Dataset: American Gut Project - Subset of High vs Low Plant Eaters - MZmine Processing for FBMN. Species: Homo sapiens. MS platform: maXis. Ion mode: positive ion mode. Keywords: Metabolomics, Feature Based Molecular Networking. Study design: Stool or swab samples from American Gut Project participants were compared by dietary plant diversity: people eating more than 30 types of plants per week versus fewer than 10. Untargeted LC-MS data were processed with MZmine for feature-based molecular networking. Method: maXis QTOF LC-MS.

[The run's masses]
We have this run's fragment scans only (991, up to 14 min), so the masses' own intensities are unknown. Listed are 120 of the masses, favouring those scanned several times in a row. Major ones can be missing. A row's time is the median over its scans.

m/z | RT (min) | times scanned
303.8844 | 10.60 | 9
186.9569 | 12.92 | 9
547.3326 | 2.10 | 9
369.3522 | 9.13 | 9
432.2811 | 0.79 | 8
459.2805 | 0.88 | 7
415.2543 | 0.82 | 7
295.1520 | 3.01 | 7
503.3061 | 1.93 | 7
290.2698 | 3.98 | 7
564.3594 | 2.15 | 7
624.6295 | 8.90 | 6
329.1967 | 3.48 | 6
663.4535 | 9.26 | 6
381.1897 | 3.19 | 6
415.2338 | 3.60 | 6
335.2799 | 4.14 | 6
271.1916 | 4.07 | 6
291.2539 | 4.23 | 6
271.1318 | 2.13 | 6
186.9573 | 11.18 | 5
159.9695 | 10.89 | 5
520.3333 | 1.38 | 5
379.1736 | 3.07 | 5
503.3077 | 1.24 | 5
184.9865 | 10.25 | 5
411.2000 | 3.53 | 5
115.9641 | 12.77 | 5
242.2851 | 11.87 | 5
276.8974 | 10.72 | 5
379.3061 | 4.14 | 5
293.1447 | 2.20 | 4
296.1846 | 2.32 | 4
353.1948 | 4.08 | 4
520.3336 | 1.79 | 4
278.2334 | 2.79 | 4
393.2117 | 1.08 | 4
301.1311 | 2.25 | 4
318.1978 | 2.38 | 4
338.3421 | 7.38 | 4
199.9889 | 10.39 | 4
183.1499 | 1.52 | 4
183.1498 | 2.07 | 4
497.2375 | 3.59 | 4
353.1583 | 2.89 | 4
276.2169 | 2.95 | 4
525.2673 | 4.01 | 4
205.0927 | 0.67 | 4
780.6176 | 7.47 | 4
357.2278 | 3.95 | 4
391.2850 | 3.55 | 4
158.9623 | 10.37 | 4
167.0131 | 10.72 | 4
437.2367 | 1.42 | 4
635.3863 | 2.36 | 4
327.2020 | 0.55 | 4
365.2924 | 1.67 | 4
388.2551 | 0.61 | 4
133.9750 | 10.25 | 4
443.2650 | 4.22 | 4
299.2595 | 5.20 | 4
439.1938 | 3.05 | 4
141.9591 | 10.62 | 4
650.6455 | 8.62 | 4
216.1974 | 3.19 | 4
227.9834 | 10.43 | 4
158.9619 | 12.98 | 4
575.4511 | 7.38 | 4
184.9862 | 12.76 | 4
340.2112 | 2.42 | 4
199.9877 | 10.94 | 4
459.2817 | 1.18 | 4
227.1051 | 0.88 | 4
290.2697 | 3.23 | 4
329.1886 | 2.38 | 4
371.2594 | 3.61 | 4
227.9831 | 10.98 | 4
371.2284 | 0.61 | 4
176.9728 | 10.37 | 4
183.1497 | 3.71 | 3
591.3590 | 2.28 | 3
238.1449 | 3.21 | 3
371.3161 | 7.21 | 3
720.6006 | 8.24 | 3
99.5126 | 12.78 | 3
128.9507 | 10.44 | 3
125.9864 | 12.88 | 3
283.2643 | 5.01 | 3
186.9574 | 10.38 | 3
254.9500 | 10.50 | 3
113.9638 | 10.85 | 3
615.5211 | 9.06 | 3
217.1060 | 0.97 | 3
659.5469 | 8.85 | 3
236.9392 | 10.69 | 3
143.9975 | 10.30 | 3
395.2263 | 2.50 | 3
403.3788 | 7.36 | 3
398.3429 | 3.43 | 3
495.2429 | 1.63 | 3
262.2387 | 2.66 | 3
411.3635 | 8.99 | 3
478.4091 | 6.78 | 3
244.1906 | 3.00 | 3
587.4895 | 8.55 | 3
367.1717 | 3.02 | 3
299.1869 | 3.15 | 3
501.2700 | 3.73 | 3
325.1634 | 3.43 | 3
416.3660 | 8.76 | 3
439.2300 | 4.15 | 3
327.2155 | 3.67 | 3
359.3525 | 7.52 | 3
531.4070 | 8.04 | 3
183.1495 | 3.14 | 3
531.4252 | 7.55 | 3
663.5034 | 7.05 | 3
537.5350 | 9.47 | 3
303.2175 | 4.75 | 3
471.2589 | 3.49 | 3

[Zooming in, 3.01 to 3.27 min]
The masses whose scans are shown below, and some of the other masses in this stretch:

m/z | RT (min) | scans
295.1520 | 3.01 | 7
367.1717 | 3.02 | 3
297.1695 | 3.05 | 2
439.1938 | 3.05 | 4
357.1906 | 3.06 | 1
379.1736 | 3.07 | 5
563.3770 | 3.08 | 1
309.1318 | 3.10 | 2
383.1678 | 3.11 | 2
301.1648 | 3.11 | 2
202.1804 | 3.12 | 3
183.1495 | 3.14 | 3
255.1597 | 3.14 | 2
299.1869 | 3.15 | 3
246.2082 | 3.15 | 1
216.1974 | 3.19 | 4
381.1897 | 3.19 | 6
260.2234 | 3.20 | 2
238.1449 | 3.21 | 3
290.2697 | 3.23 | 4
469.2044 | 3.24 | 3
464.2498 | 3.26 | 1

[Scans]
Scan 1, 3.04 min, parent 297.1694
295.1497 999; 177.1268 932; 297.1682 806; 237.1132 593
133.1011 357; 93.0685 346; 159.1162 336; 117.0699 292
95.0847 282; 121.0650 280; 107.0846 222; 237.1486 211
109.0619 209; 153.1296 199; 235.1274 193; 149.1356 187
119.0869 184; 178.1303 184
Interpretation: Best ion formula, uncertain: C16H25O5+. Estimated probability 0.80.
Fragment ions:
95.0847 C7H11+
107.0846 C8H11+
117.0699 C9H9+
121.0650 C8H9O+
133.1011 C10H13+
159.1162 C12H15+
177.1268 C12H17O+
237.1132 C13H17O4+
237.1486 C14H21O3+
297.1682 C16H25O5+ precursor

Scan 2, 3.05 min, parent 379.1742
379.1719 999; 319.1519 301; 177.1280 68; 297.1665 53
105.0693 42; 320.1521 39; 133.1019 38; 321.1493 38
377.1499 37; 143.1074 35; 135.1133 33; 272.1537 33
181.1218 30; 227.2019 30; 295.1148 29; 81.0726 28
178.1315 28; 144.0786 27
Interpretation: C18H28NaO7+; most likely C18H28O7 as [M+Na]+. No structure assigned. Estimated probability 0.90. Likely class: Carboxylic acids and derivatives. This scan alone may not settle the call.
Fragment ions:
105.0693 C8H9+
133.1019 C10H13+
143.1074 C8H15O2+
177.1280 C12H17O+
181.1218 C11H17O2+
295.1148 C13H20NaO6+
297.1665 C14H26NaO5+
319.1519 C16H24NaO5+
379.1719 C18H28NaO7+ precursor

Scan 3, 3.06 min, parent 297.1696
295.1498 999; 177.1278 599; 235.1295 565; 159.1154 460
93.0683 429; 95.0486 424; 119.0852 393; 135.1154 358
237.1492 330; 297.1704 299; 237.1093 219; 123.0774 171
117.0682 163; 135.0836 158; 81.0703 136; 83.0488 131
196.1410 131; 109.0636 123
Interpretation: Best ion formula, uncertain: C16H25O5+.

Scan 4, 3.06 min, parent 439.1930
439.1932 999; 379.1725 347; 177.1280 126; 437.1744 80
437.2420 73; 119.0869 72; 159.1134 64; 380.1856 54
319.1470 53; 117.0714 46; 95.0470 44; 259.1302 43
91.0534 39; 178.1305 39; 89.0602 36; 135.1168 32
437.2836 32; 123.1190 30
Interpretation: Best ion formula, uncertain: C20H32NaO9+. Estimated probability 0.80.
Fragment ions:
89.0602 C4H9O2+
91.0534 C7H7+
95.0470 C4H8NaO+
135.1168 C10H15+
177.1280 C12H17O+
259.1302 C14H20NaO3+
379.1725 C18H28NaO7+
439.1932 C20H32NaO9+ precursor

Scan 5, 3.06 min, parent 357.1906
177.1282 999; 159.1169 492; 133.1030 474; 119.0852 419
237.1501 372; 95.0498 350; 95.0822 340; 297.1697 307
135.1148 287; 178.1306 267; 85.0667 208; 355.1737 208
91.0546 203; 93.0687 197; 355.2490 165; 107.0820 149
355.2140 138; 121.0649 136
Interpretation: Comes out with scan 2, and the two masses fit one molecule, C18H28O7, as [M+Na]+ there and [M+H]+ here. So this ion is probably C18H29O7+.
Fragment ions:
91.0546 C7H7+
95.0498 C6H7O+
119.0852 C9H11+
121.0649 C8H9O+
159.1169 C12H15+
177.1282 C12H17O+
297.1697 C16H25O5+

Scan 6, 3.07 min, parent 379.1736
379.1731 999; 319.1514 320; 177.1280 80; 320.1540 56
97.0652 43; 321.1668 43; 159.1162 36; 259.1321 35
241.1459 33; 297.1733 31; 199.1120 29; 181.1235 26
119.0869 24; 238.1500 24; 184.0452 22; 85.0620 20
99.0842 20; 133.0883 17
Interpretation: C18H28NaO7+; most likely C18H28O7 as [M+Na]+. No structure assigned. Estimated probability 0.92. Likely class: Carboxylic acids and derivatives. This scan alone may not settle the call.
Fragment ions:
97.0652 C6H9O+
159.1162 C12H15+
177.1280 C12H17O+
199.1120 C14H15O+
259.1321 C16H19O3+
319.1514 C16H24NaO5+
321.1668 C16H26NaO5+
379.1731 C18H28NaO7+ precursor

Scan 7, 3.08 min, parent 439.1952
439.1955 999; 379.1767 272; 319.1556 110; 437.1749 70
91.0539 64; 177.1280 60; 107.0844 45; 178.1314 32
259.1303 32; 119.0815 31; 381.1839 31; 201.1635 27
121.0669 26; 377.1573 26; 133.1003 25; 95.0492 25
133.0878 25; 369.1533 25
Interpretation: Best ion formula, uncertain: C20H32NaO9+. This scan alone may not settle the call. Estimated probability 0.79.
Fragment ions:
91.0539 C7H7+
95.0492 C6H7O+
107.0844 C8H11+
133.1003 C10H13+
177.1280 C12H17O+
201.1635 C15H21+
259.1303 C14H20NaO3+
319.1556 C18H23O5+
379.1767 C20H27O7+
439.1955 C20H32NaO9+ precursor

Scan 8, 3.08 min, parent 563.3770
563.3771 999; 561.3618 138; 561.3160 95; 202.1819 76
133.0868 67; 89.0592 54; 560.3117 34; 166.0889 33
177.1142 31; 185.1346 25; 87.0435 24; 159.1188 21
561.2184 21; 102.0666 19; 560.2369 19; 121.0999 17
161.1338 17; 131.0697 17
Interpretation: Composition C27H56NaO10+; not identified further. This ion alone may not settle the call.

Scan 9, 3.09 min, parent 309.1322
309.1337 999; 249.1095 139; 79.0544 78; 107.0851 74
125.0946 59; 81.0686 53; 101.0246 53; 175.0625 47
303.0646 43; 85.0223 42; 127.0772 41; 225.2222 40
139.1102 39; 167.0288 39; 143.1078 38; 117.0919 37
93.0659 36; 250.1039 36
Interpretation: Small ions: 107.0851 C8H11+, 79.0544 C6H7+.

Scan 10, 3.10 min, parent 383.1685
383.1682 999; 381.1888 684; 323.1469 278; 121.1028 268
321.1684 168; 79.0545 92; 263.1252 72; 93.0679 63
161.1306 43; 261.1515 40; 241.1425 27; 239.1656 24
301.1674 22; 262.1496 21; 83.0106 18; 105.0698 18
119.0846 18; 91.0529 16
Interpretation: C17H28NaO8+; most likely C17H28O8 as [M+Na]+. No structure assigned.

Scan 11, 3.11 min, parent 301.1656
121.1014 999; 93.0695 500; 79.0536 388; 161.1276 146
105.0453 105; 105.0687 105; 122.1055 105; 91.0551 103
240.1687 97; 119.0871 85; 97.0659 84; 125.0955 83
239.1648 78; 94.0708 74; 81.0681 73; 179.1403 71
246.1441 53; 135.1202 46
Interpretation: Composition C15H25O6+; not identified further. This scan alone may not settle the call. Estimated probability 0.96.
Fragment ions:
79.0536 C6H7+
93.0695 C7H9+
121.1014 C9H13+
125.0955 C8H13O+
239.1648 C14H23O3+

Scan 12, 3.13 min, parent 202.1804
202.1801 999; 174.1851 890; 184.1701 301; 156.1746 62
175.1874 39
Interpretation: Composition C11H24NO2+; not identified further. Estimated probability 1.00.
Fragment ions:
156.1746 C10H22N+
174.1851 C10H24NO+
184.1701 C11H22NO+
202.1801 C11H24NO2+ precursor

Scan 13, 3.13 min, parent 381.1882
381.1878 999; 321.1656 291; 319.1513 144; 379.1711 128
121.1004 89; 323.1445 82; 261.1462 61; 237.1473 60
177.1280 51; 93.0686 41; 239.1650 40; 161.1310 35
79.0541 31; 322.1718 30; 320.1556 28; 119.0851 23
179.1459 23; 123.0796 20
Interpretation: C18H30NaO7+; most likely C18H30O7 as [M+Na]+. No structure assigned. Estimated probability 0.97.
Fragment ions:
79.0541 C6H7+
119.0851 C9H11+
121.1004 C9H13+
123.0796 C8H11O+
177.1280 C12H17O+
239.1650 C14H23O3+
261.1462 C14H22NaO3+
319.1513 C16H24NaO5+
321.1656 C16H26NaO5+
323.1445 C15H24NaO6+
381.1878 C18H30NaO7+ precursor
Possible structures for C18H30O7 [M+Na]+ (probability):
2-[6-(2,4-diacetyloxybutyl)-3-methyloxan-2-yl]ethyl acetate, CC(=O)OCCC(CC1CCC(C)C(CCOC(C)=O)O1)OC(C)=O, p=0.16
not listed, p=0.84

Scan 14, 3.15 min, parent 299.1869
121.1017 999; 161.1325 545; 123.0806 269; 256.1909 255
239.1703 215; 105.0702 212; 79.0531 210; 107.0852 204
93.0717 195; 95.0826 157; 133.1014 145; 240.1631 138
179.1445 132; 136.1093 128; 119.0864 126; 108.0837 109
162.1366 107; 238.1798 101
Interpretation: Composition C16H27O5+; not identified further. This scan alone may not settle the call. Estimated probability 0.90.
Fragment ions:
105.0702 C8H9+
107.0852 C8H11+
121.1017 C9H13+
123.0806 C8H11O+
133.1014 C10H13+
161.1325 C12H17+
Possible structures for C16H26O5 [M+H]+ (probability):
Artemether, COC1OC2OC3(C)CCC4C(C)CCC(C1C)C24OO3, p=0.29
COC1OC(OC(C)=O)C23OCCC2C(C)CCC3C1C, p=0.11
COC1OC2OC3(C)OC24C(CC3O)C(C)CCC4C1C, p=0.11
not listed, p=0.49

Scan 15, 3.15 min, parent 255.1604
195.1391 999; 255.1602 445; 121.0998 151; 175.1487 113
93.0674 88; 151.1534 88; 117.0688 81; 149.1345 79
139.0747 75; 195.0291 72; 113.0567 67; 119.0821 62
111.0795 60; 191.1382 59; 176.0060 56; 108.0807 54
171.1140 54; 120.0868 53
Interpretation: Composition C14H23O4+; not identified further. This scan alone may not settle the call.

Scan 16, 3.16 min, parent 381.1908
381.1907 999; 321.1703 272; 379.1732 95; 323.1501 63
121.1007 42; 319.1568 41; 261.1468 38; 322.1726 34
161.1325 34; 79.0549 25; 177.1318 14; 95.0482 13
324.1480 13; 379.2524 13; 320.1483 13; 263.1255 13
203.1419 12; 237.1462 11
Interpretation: Neutral losses: C2H4O2 to 321.1703. Small ions: 161.1325 C12H17+, 121.1007 C9H13+, 79.0549 C6H7+.

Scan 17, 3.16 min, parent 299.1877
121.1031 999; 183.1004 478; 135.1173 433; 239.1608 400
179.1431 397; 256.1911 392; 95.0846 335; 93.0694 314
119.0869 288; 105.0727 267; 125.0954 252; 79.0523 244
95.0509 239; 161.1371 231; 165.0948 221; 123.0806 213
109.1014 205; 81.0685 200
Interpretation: Small ions: 135.1173 C10H15+, 123.0806 C8H11O+, 109.1014 C8H13+, 95.0846 C7H11+, 93.0694 C7H9+.

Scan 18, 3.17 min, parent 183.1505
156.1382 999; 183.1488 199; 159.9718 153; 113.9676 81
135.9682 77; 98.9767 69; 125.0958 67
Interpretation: C10H19N2O+; most likely C10H18N2O as [M+H]+. No structure assigned. Estimated probability 0.88.
Fragment ions:
125.0958 C8H13O+
156.1382 C9H18NO+
183.1488 C10H19N2O+ precursor

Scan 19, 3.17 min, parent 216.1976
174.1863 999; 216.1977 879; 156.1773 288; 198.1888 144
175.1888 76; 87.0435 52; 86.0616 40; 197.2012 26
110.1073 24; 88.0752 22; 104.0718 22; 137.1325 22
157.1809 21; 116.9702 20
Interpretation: Neutral losses: C2H2O to 174.1863, C2H4O2 to 156.1773.

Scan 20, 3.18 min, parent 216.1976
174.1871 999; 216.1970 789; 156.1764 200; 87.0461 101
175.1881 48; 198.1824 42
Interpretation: Neutral losses: C2H2O to 174.1871, C2H4O2 to 156.1764.

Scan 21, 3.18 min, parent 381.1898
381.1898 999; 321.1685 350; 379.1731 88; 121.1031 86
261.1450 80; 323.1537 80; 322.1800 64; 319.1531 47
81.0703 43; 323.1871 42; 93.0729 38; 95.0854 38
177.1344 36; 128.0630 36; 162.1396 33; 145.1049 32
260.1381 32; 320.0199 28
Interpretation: Composition C18H30NaO7+; not identified further. This scan alone may not settle the call.

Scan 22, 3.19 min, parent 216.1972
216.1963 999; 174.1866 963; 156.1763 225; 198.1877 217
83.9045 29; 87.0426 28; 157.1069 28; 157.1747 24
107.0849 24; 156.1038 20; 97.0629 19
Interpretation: Composition C12H26NO2+; not identified further. This scan alone may not settle the call.

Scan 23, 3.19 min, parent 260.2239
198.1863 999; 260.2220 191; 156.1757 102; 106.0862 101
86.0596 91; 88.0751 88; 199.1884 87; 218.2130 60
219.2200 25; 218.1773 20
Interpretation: Small ions: 106.0862 C4H12NO2+.

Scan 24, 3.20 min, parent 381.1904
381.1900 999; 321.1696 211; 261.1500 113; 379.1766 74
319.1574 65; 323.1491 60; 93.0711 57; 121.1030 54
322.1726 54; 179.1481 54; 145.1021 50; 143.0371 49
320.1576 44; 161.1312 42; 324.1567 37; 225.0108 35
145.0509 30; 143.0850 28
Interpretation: Best ion formula, uncertain: C20H29O7+.

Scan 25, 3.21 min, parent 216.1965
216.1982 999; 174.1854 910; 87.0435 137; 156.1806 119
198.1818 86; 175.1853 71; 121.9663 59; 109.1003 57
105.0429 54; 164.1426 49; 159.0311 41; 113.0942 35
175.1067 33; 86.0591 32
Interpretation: Neutral losses: C2H2O to 174.1854. Small ions: 174.1854 C10H24NO+, 87.0435 C4H7O2+. Tentative formulas, best first: C12H26NO2+ 0.38.

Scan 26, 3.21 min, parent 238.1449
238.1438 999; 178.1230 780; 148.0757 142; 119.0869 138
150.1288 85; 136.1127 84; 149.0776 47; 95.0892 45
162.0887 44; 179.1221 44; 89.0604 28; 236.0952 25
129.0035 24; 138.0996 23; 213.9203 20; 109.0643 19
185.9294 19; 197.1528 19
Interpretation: C13H20NO3+; most likely C13H19NO3 as [M+H]+. No structure assigned. This scan alone may not settle the call. Estimated probability 0.80.
Fragment ions:
136.1127 C9H14N+
148.0757 C9H10NO+
178.1230 C11H16NO+
238.1438 C13H20NO3+ precursor

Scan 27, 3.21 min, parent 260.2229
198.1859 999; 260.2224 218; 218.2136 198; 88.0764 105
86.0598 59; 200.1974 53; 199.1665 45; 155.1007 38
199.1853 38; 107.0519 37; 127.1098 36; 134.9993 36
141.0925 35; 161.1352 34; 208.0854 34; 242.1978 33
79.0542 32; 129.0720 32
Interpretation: Best ion formula, uncertain: C14H30NO3+. Estimated probability 0.58.
Fragment ions:
86.0598 C4H8NO+
88.0764 C4H10NO+
198.1859 C12H24NO+
260.2224 C14H30NO3+ precursor
Possible structures for C14H29NO3 [M+H]+ (probability):
N-[2-(2-hydroxyethoxy)ethyl]decanamide, CCCCCCCCCC(=O)NCCOCCO, p=0.22
N,N-bis(2-hydroxyethyl)decanamide, CCCCCCCCCC(=O)N(CCO)CCO, p=0.06
not listed, p=0.72

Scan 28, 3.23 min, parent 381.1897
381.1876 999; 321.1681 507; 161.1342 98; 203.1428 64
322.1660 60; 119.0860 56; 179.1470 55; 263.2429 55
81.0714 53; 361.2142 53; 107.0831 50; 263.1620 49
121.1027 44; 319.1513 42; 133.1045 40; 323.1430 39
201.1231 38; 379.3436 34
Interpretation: Best ion formula, uncertain: C18H30NaO7+. This scan alone may not settle the call. Estimated probability 0.84.
Fragment ions:
119.0860 C9H11+
203.1428 C14H19O+
263.1620 C14H24NaO3+
319.1513 C16H24NaO5+
321.1681 C16H26NaO5+
381.1876 C18H30NaO7+ precursor

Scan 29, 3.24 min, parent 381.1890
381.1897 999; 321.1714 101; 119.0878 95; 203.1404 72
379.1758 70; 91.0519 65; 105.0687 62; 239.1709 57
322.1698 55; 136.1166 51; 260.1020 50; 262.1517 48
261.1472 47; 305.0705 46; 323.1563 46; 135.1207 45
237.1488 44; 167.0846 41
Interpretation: Best ion formula, uncertain: C18H30NaO7+. This scan alone may not settle the call.

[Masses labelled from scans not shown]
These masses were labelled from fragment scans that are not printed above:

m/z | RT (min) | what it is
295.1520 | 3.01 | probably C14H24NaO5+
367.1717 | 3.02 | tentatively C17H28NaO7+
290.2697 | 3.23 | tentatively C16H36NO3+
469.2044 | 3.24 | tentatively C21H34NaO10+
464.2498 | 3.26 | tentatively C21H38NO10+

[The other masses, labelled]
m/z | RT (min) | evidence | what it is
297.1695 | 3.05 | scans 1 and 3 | tentatively C16H25O5+
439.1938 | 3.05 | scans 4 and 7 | tentatively C20H32NaO9+
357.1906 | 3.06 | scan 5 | probably C18H28O7 [M+H]+
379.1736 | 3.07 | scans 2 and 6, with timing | probably [M+Na]+ of the molecule that gives 357.1906 (C18H28O7)
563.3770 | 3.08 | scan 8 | probably C27H56NaO10+
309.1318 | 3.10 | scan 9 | unknown
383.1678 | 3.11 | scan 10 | probably C17H28O8 [M+Na]+
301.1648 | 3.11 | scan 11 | probably C15H25O6+
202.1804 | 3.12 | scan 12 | C11H24NO2+
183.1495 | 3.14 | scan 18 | probably C10H18N2O [M+H]+
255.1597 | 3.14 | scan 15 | probably C14H23O4+
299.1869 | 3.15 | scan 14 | probably C16H27O5+
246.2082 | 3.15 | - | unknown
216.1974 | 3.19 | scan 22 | probably C12H26NO2+
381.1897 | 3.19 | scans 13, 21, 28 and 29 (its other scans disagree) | probably C18H30O7 [M+Na]+
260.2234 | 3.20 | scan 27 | tentatively C14H30NO3+
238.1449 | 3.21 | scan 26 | probably C13H19NO3 [M+H]+

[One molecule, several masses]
- At 3.06 min, 2 masses probably come from one molecule, C18H28O7: 357.1906 [M+H]+ and 379.1736 [M+Na]+.